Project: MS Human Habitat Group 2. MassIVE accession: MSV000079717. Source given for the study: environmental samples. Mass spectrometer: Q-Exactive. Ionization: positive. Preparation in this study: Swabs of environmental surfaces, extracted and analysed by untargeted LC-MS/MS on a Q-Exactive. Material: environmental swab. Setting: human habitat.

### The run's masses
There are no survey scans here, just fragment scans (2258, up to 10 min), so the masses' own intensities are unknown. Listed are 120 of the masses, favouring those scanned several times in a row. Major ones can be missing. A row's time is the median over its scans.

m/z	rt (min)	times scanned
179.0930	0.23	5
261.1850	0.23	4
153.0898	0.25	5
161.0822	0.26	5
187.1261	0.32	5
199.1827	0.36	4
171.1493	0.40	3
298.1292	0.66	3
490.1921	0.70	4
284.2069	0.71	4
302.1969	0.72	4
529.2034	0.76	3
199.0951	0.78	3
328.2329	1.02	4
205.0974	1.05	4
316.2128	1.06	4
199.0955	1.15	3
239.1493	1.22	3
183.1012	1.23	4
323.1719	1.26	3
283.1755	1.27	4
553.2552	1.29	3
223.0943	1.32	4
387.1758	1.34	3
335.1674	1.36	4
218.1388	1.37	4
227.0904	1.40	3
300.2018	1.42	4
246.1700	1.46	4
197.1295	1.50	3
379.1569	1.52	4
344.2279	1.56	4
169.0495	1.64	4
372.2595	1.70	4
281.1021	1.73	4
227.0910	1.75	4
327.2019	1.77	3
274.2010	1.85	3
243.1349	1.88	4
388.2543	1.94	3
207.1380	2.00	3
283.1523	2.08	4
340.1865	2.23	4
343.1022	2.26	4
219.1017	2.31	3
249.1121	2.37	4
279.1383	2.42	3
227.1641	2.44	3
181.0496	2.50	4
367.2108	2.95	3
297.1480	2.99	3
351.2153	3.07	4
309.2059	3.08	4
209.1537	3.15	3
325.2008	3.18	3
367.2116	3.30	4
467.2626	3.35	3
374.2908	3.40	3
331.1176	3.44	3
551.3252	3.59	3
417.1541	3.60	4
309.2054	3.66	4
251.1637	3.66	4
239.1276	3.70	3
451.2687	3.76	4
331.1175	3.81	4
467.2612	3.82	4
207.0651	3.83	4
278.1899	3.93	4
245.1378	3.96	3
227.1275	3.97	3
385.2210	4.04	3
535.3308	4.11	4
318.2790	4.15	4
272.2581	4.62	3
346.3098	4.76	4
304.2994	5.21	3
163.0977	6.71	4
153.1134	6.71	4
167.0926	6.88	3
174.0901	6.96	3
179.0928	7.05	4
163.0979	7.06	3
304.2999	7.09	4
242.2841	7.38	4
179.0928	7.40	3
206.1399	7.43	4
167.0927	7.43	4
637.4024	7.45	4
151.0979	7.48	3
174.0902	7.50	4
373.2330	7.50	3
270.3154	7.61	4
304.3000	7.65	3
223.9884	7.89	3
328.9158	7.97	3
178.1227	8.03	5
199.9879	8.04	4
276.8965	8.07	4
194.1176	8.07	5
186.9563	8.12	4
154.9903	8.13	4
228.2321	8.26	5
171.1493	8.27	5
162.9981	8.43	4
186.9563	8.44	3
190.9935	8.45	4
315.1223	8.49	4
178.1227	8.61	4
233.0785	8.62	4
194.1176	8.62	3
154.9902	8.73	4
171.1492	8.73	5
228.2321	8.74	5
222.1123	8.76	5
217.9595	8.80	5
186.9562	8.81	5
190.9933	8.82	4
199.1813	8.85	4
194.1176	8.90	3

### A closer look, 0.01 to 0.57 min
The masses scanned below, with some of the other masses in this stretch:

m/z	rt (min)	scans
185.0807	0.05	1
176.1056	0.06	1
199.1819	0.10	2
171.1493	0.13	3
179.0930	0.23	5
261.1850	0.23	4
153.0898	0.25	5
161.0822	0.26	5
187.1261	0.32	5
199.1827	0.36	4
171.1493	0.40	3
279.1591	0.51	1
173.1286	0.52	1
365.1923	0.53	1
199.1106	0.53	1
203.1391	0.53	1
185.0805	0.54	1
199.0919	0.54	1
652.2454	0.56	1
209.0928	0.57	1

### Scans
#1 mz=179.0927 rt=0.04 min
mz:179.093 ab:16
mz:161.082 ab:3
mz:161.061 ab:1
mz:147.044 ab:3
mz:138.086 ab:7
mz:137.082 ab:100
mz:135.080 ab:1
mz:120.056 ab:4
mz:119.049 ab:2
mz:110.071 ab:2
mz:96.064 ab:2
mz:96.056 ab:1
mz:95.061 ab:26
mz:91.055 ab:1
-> Ion formula C8H11N4O+; adduct and structure open. Confidence 1.00.
Peaks: 179.093 C8H11N4O+ precursor | 137.082 C6H9N4+ | 95.061 C5H7N2+

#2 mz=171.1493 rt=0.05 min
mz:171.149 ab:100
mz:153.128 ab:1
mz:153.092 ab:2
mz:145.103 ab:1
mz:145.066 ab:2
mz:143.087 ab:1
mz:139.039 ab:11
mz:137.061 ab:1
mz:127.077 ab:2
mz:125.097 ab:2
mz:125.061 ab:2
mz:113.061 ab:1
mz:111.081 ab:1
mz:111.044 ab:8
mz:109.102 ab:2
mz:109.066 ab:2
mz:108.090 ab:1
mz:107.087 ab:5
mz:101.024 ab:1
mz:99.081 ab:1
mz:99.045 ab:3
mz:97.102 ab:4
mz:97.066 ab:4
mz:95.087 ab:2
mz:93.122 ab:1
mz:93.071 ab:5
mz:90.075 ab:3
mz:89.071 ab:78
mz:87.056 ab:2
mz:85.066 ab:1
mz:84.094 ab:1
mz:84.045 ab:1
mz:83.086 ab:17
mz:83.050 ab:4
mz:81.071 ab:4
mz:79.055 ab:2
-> Ion C9H19N2O+, likely [M+H]+ of C9H18N2O; structure open. Confidence 0.90.
Candidates for C9H18N2O [M+H]+, with the chance of each: 25% 3-Cyclohexyl-1,1-dimethylurea, CN(C)C(=O)NC1CCCCC1 | 5% 1-Cyclohexyl-3-ethylurea, CCNC(=O)NC1CCCCC1 | 70% none of these
Peaks: 171.149 C9H19N2O+ precursor | 89.071 C3H9N2O+ | 83.086 C6H11+ | 81.071 C6H9+

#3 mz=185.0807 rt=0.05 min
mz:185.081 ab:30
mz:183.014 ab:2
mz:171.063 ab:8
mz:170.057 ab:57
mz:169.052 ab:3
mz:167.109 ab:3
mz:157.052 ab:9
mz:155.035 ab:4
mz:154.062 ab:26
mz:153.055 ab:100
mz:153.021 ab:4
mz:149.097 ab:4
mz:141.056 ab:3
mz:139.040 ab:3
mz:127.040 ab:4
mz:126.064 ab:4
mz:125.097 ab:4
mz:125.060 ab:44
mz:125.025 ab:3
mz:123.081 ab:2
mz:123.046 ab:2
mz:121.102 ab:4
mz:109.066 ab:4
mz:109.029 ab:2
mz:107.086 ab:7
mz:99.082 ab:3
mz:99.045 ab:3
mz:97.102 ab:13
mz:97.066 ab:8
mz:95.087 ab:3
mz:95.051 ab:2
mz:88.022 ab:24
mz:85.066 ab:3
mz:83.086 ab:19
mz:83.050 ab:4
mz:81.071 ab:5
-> Ion C9H13O4+, likely [M+H]+ of C9H12O4; structure open. Confidence 0.99.
Peaks: 185.081 C9H13O4+ precursor | 170.057 C8H10O4+• | 154.062 C8H10O3+• | 153.055 C8H9O3+ | 125.060 C7H9O2+ | 109.066 C7H9O+ | 107.086 C8H11+ | 97.066 C6H9O+ | 83.086 C6H11+

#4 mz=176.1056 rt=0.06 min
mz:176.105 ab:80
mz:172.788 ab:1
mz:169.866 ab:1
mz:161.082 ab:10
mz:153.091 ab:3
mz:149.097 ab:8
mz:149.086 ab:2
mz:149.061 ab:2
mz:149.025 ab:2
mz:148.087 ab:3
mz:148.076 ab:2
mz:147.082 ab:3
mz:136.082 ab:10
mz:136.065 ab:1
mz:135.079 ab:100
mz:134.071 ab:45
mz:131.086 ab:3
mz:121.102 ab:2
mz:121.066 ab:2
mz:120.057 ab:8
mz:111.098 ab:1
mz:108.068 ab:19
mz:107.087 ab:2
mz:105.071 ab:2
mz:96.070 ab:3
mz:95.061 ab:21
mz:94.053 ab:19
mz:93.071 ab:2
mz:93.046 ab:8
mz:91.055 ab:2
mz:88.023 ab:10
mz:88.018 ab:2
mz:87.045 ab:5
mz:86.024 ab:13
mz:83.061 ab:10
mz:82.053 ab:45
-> Tentative composition C9H15NNaO+. Another ion of the same compound would help confirm this.

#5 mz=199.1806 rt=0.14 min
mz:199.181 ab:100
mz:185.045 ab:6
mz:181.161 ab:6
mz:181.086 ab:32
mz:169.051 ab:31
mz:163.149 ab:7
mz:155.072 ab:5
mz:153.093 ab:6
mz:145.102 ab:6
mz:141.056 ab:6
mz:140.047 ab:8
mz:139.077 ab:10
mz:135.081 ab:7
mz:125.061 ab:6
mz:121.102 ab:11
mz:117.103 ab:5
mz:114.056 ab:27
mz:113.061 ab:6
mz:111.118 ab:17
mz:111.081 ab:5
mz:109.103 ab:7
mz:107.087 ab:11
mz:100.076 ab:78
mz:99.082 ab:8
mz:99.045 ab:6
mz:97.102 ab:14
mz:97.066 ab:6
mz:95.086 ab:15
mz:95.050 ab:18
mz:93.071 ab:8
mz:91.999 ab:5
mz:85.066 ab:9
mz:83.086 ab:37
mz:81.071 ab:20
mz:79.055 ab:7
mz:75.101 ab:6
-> Tentative composition C11H23N2O+. Another ion of the same compound would help confirm this.

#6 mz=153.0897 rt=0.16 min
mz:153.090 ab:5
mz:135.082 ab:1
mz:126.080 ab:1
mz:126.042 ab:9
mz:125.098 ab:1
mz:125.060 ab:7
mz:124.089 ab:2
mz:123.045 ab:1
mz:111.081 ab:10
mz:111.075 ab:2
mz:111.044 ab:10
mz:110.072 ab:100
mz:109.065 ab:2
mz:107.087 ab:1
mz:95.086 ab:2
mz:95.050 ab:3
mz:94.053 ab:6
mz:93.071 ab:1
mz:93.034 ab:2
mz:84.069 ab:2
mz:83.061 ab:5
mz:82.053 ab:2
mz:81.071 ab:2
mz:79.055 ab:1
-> Ion C9H13O2+, likely [M+H]+ of C9H12O2; structure open.

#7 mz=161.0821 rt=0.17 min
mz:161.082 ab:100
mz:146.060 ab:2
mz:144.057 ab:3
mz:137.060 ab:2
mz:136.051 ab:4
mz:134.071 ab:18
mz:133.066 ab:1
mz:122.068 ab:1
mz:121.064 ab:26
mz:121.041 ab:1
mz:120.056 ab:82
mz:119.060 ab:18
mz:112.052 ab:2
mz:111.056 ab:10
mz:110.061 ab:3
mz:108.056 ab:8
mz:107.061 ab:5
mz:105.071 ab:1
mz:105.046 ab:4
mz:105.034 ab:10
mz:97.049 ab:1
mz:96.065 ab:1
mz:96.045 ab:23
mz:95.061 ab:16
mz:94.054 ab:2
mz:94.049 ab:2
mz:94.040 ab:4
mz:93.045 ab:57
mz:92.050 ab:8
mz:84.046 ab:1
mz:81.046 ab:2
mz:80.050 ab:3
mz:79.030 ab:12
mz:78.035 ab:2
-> Ion formula C8H9N4+; adduct and structure open. Confidence 0.97.
Peaks: 161.082 C8H9N4+ precursor | 134.071 C7H8N3+ | 121.064 C6H7N3+• | 120.056 C6H6N3+ | 119.060 C7H7N2+ | 108.056 C5H6N3+ | 107.061 C6H7N2+ | 95.061 C5H7N2+ | 94.040 C4H4N3+ | 93.045 C5H5N2+ | 92.050 C6H6N+ | 80.050 C5H6N+ | 79.030 C4H3N2+

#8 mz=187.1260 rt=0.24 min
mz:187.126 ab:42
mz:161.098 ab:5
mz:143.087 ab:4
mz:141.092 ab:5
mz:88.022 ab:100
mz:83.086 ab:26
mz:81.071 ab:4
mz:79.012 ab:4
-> Tentatively 3-cyclohexyl-1,1-dimethylthiourea, CN(C)C(=S)NC1CCCCC1 (C9H18N2S, [M+H]+). Confidence 0.65.
Candidates for C9H18N2S [M+H]+, with the chance of each: 65% 3-cyclohexyl-1,1-dimethylthiourea, CN(C)C(=S)NC1CCCCC1 | 35% none of these
Peaks: 187.126 C9H19N2S+ precursor | 88.022 C3H6NS+ | 83.086 C6H11+

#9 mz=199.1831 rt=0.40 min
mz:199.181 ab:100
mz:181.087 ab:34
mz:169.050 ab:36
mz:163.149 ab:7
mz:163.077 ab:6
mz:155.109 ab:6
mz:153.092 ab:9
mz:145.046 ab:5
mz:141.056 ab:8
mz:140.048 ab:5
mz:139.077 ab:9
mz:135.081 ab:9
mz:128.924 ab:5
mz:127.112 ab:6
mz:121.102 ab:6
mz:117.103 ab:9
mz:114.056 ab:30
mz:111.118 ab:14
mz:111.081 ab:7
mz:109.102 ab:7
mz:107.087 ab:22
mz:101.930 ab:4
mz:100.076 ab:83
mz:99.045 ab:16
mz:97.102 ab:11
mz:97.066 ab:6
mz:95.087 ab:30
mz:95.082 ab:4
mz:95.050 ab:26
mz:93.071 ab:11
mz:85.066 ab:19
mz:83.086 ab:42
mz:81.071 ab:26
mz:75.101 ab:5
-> Small ions: 117.103 C5H13N2O+, 111.118 C8H15+, 109.102 C8H13+, 97.102 C7H13+, 97.066 C6H9O+.

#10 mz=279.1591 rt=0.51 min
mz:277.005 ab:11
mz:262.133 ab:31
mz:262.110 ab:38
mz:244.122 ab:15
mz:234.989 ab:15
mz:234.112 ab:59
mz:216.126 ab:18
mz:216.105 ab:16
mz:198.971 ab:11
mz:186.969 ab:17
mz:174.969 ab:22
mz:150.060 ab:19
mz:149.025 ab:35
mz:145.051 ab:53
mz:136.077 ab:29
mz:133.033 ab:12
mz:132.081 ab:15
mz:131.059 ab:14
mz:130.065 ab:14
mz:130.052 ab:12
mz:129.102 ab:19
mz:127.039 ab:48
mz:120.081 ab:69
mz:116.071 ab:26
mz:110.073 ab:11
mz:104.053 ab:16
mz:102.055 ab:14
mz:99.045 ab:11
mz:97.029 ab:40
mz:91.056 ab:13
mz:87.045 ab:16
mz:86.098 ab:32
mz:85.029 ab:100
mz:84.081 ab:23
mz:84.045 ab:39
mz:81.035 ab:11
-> Losses from the precursor: NH3 to 262.133, H2O + NH3 to 244.122. Small ions: 132.081 C9H10N+, 130.065 C9H8N+, 129.102 C6H13N2O+, 120.081 C8H10N+, 116.071 C5H10NO2+, 102.055 C4H8NO2+, 97.029 C5H5O2+, 87.045 C4H7O2+, 85.029 C4H5O2+, 84.081 C5H10N+, 84.045 C4H6NO+. Possible markers: 120.081 (phenylalanine immonium), 84.081 (lysine or pipecolate immonium), 84.045 (glutamate or glutamine fragment).

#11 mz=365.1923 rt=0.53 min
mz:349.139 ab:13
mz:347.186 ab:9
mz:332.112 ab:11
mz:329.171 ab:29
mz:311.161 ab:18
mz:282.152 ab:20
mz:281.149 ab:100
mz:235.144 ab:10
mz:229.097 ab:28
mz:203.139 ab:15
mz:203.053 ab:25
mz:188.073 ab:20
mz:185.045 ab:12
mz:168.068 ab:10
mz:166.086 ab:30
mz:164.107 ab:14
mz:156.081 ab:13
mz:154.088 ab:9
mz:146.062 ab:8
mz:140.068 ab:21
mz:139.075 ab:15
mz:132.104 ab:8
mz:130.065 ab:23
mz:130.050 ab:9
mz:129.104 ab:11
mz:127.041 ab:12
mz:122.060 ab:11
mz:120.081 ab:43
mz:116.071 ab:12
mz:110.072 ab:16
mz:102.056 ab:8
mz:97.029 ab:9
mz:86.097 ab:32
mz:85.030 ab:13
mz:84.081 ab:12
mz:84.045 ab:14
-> Formula candidates: C16H33N2O3S2+, score 0.11. Losses from the precursor: 2 H2O to 329.171, 3 H2O to 311.161, C6H10O5 to 203.139. Small ions: 156.081 C11H10N+, 130.065 C9H8N+, 130.050 C5H8NO3+, 122.060 C7H8NO+, 120.081 C8H10N+, 116.071 C5H10NO2+, 97.029 C5H5O2+, 86.097 C5H12N+, 84.081 C5H10N+, 84.045 C4H6NO+. Possible markers: 130.065 (indole methylene), 120.081 (phenylalanine immonium), 86.097 (leucine or isoleucine immonium).

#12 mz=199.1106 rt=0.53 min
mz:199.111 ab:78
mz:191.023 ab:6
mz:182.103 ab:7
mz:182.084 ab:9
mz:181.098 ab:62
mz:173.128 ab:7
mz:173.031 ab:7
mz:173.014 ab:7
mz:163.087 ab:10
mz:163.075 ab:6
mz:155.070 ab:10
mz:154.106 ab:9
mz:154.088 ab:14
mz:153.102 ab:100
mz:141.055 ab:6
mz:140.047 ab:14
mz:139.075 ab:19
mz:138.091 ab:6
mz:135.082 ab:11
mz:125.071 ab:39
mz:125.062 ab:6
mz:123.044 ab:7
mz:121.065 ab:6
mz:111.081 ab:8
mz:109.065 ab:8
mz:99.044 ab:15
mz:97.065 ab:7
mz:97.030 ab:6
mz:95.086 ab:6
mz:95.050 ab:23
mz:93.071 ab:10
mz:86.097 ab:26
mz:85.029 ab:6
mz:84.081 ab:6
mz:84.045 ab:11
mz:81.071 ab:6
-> Small ions: 121.065 C8H9O+, 111.081 C7H11O+, 109.065 C7H9O+, 97.065 C6H9O+, 95.086 C7H11+, 95.050 C6H7O+.

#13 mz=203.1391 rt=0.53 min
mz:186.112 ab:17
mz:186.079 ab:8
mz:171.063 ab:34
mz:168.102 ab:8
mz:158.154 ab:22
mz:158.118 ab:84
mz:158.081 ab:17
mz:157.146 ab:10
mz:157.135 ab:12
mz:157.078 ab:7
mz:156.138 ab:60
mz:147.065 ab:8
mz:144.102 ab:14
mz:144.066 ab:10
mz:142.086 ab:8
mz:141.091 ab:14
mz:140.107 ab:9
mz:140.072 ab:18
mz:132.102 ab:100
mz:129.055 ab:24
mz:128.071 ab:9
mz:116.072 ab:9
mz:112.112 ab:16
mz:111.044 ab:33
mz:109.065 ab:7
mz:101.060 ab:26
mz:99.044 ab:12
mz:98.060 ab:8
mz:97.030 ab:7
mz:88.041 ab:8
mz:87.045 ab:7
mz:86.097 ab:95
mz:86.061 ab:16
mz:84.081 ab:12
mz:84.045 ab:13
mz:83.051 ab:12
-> Ion formula C9H19N2O3+; adduct and structure open. Confidence 1.00.
Peaks: 186.112 C9H16NO3+ | 168.102 C9H14NO2+ | 158.118 C8H16NO2+ | 158.081 C7H12NO3+ | 144.102 C7H14NO2+ | 144.066 C6H10NO3+ | 142.086 C7H12NO2+ | 141.091 C8H13O2+ | 140.107 C8H14NO+ | 132.102 C6H14NO2+ | 129.055 C6H9O3+ | 128.071 C6H10NO2+ | 112.112 C7H14N+ | 111.044 C6H7O2+ | 109.065 C7H9O+ | 101.060 C5H9O2+ | 99.044 C5H7O2+ | 98.060 C5H8NO+ | 87.045 C4H7O2+ | 86.097 C5H12N+ | 86.061 C4H8NO+ | 84.081 C5H10N+ | 84.045 C4H6NO+

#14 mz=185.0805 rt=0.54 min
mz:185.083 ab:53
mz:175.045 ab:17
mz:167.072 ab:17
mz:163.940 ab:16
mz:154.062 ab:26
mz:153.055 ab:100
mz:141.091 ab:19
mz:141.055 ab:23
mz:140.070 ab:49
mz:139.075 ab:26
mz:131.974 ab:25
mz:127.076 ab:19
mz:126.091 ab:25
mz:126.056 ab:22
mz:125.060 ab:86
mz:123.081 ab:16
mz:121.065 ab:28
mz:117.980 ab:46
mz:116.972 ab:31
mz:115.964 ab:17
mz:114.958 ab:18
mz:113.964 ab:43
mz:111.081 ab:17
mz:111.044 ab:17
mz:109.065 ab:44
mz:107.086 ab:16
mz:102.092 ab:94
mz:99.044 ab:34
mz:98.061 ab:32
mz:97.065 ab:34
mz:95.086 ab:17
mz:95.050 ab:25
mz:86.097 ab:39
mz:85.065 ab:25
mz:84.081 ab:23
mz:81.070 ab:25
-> Losses from the precursor: CH4O to 153.055, CH2O2 to 139.075, C2H4O2 to 125.060, CH2O2 + H2O to 121.065. Small ions: 141.091 C8H13O2+, 141.055 C7H9O3+, 127.076 C7H11O2+, 121.065 C8H9O+, 111.081 C7H11O+, 111.044 C6H7O2+, 109.065 C7H9O+, 107.086 C8H11+, 99.044 C5H7O2+, 97.065 C6H9O+, 95.086 C7H11+, 95.050 C6H7O+, 85.065 C5H9O+, 81.070 C6H9+.

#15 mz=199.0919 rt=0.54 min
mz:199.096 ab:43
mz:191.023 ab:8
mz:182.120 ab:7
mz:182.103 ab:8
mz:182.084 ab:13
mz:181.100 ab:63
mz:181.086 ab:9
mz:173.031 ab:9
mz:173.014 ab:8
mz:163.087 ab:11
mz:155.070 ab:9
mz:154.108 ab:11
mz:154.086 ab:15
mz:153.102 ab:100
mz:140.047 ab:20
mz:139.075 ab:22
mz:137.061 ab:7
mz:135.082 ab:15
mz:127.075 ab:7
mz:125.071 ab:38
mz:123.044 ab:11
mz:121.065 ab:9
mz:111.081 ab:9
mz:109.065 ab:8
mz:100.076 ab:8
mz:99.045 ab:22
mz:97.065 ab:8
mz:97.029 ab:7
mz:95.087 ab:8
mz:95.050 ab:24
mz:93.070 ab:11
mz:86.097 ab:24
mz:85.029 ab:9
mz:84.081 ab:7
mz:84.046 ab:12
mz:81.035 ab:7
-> Small ions: 121.065 C8H9O+, 111.081 C7H11O+, 109.065 C7H9O+, 100.076 C5H10NO+, 97.065 C6H9O+, 95.050 C6H7O+, 93.070 C7H9+, 86.097 C5H12N+, 84.081 C5H10N+. Possible markers: 86.097 (leucine or isoleucine immonium).

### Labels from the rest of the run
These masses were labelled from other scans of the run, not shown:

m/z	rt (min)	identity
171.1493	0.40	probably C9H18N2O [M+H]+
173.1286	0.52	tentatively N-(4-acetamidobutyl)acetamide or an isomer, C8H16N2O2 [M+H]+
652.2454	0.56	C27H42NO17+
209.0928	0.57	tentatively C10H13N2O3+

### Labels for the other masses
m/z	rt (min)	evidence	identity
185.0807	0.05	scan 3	probably C9H12O4 [M+H]+
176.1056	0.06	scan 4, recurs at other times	tentatively C9H15NNaO+ (perhaps background, or a peak's tail)
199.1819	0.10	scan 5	tentatively C11H23N2O+
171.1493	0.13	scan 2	probably C9H18N2O [M+H]+
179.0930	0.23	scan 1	C8H11N4O+
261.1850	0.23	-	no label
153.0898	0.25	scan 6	probably C9H12O2 [M+H]+
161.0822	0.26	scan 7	C8H9N4+
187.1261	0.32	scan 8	tentatively 3-cyclohexyl-1,1-dimethylthiourea, C9H18N2S [M+H]+
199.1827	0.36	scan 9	no label
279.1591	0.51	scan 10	no label
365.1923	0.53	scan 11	no label
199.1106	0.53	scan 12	no label
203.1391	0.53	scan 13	C9H19N2O3+
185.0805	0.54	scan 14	no label
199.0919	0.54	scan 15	no label